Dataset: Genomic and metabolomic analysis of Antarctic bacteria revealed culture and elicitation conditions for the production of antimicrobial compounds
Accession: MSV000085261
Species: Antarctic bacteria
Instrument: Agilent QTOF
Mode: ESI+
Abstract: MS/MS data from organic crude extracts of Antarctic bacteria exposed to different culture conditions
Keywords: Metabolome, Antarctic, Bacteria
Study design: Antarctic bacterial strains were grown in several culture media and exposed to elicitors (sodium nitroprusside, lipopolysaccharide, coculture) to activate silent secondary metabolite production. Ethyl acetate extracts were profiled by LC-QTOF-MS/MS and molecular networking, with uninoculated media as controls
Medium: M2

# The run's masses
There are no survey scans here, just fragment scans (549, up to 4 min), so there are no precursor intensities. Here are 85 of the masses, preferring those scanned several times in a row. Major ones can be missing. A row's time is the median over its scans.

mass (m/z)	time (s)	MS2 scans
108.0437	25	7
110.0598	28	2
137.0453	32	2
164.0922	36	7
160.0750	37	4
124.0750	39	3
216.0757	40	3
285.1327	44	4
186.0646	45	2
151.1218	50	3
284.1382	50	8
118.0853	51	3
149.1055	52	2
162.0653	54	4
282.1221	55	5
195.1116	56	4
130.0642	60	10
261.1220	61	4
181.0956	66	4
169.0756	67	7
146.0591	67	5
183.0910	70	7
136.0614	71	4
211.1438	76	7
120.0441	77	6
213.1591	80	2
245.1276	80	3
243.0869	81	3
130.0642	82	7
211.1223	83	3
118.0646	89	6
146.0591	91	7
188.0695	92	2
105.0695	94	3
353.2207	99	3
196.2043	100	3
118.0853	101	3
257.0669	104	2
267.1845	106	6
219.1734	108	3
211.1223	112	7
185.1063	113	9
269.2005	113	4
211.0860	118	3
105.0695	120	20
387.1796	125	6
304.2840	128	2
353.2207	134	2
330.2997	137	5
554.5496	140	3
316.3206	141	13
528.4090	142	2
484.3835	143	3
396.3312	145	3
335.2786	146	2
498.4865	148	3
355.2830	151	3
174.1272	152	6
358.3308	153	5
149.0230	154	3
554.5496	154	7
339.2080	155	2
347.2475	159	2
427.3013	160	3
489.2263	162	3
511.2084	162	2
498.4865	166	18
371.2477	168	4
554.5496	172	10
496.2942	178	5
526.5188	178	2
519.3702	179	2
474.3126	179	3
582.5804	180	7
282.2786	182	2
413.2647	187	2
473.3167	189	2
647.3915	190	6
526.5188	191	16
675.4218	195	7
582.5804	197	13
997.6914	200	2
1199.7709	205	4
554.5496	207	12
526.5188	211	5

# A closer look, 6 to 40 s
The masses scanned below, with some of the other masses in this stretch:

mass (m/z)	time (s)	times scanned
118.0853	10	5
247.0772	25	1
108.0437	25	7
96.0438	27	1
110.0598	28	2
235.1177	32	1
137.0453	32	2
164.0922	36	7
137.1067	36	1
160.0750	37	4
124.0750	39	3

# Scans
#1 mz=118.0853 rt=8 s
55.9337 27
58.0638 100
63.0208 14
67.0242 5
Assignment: Composition C5H12NO2+; not identified further. A better scan would help confirm this.
Assigned peaks: 58.0638 C3H8N+ (loss of C2H4O2)

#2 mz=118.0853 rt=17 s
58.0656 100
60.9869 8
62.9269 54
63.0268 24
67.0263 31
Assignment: Composition C5H12NO2+; not identified further. Much of the strong signal is not assigned to this ion.

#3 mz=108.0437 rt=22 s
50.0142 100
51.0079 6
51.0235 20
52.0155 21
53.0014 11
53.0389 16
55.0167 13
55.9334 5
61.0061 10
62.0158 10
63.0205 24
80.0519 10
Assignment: Composition C6H6NO+; not identified further.
Assigned peaks: 51.0235 C4H3+ (loss of C2H3NO); 53.0014 C3HO+ (loss of C3H5N); 53.0389 C4H5+ (loss of C2HNO); 55.0167 C3H3O+ (loss of C3H3N)

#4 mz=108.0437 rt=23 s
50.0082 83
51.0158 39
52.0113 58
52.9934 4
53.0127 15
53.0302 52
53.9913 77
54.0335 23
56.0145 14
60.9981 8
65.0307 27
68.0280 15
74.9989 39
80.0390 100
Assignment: Composition C6H6NO+; not identified further. A better scan would help confirm this. Much of the strong signal is not assigned to this ion.

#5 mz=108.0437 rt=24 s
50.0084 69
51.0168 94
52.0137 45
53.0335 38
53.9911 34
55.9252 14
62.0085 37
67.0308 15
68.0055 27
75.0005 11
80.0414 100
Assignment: Composition C6H6NO+; not identified further. A better scan would help confirm this. Much of the strong signal is not assigned to this ion.

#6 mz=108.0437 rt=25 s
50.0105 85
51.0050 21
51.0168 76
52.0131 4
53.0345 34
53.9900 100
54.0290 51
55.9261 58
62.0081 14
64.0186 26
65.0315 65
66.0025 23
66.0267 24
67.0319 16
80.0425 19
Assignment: Composition C6H6NO+; not identified further. A better scan would help confirm this. Much of the strong signal is not assigned to this ion.

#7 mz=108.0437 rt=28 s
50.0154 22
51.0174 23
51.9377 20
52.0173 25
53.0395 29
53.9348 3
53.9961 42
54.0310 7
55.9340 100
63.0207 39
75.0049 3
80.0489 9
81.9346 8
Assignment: Ion C6H6NO+, likely [M+H]+ of C6H5NO; structure open. Much of the strong signal is not assigned to this ion.

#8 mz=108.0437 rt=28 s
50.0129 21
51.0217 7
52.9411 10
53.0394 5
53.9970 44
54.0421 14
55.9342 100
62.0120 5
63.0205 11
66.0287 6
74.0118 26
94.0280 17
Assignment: Composition C6H6NO+; not identified further. A better scan would help confirm this. Much of the strong signal is not assigned to this ion.

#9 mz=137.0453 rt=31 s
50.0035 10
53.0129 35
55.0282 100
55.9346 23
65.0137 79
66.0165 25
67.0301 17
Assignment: Ion C5H5N4O+, likely [M+H]+ of C5H4N4O; structure open.
Assigned peaks: 50.0035 C3N+ (loss of C2H5N3O); 53.0129 C2HN2+ (loss of C3H4N2O); 55.0282 C2H3N2+ (loss of C3H2N2O); 65.0137 C3HN2+ (loss of C2H4N2O); 67.0301 C3H3N2+ (loss of C2H2N2O)
Structure candidates for C5H4N4O [M+H]+, most likely first: Allopurinol, Oc1ncnc2n[nH]cc12, p=0.30; Hypoxanthine, Oc1ncnc2nc[nH]c12, p=0.17; 8H-purin-2-ol, Oc1ncc2c(n1)=NCN=2, p=0.15; (5-formyl-2H-imidazol-4-yl)cyanamide, N#CNC1=NCN=C1C=O, p=0.14; none of these, p=0.24

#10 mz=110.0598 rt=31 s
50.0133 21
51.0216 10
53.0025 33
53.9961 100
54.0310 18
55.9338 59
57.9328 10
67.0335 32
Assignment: Best ion formula, uncertain: C6H8NO+.
Assigned peaks: 51.0216 C4H3+ (loss of C2H5NO); 53.0025 C3HO+ (loss of C3H7N); 53.9961 C2NO+ (loss of C4H8)

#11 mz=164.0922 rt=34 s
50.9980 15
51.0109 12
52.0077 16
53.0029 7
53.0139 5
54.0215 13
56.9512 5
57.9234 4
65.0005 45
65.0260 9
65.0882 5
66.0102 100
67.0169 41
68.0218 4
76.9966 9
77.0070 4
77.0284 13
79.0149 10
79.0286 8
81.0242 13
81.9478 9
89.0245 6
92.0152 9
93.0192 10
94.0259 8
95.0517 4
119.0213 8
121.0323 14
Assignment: Ion C7H10N5+, likely [M+H]+ of C7H9N5; structure open. Much of the strong signal is not assigned to this ion.

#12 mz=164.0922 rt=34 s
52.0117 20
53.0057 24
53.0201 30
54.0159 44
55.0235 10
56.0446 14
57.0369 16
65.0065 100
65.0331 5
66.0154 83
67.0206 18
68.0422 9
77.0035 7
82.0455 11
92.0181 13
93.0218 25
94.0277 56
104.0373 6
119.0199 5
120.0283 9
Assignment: Best ion formula, uncertain: C7H10N5+. A better scan would help confirm this. Much of the strong signal is not assigned to this ion.

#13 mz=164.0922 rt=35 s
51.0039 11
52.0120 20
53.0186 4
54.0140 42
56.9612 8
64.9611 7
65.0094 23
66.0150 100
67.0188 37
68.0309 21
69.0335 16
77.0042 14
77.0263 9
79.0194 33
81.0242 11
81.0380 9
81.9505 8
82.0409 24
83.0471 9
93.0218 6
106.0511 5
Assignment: Composition C7H10N5+; not identified further. A better scan would help confirm this. Much of the strong signal is not assigned to this ion.

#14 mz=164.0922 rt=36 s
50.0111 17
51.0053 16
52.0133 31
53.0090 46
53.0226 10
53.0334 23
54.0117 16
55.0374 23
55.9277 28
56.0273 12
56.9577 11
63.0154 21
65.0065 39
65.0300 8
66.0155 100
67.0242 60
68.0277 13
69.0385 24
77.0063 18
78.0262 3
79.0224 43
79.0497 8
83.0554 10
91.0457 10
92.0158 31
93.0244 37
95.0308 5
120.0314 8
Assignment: Best ion formula, uncertain: C7H10N5+. A better scan would help confirm this. Much of the strong signal is not assigned to this ion.

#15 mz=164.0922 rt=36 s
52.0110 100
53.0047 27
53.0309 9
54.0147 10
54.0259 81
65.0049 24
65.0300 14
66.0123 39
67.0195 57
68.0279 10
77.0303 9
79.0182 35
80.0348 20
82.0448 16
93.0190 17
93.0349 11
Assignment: Composition C7H10N5+; not identified further. A better scan would help confirm this. Much of the strong signal is not assigned to this ion.

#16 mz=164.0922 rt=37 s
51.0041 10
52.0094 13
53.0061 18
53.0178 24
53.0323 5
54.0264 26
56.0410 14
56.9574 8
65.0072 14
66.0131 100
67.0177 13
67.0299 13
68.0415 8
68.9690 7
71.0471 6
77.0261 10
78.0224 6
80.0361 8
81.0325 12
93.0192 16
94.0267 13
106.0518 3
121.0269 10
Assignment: Composition C7H10N5+; not identified further. A better scan would help confirm this. Much of the strong signal is not assigned to this ion.

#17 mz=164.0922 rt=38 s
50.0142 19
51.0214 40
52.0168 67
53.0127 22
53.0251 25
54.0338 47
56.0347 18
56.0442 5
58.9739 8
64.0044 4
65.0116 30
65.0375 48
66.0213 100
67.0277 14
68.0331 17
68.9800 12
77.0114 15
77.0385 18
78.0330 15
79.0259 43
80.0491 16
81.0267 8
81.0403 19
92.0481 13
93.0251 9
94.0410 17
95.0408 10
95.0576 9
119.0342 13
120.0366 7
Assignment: Ion C7H10N5+, likely [M+H]+ of C7H9N5; structure open.
Assigned peaks: 51.0214 C4H3+; 52.0168 C3H2N+; 53.0127 C2HN2+; 54.0338 C3H4N+; 65.0116 C3HN2+ (loss of C4H9N3); 67.0277 C3H3N2+ (loss of C4H7N3); 78.0330 C5H4N+ (loss of C2H6N4); 80.0491 C5H6N+ (loss of C2H4N4); 94.0410 C4H4N3+ (loss of C3H6N2); 119.0342 C5H3N4+ (loss of C2H7N)

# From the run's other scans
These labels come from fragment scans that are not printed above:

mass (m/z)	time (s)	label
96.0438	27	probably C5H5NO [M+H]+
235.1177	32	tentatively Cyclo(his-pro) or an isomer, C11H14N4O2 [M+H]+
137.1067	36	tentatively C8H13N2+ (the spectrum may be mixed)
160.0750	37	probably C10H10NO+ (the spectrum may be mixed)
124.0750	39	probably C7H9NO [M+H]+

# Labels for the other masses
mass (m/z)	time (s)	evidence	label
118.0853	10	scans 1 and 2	probably C5H12NO2+
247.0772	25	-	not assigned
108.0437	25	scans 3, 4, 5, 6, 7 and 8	probably C6H5NO [M+H]+ (the spectrum may be mixed)
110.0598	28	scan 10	tentatively C6H8NO+
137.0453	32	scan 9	probably C5H4N4O [M+H]+
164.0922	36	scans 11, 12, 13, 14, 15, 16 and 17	probably C7H9N5 [M+H]+ (the spectrum may be mixed)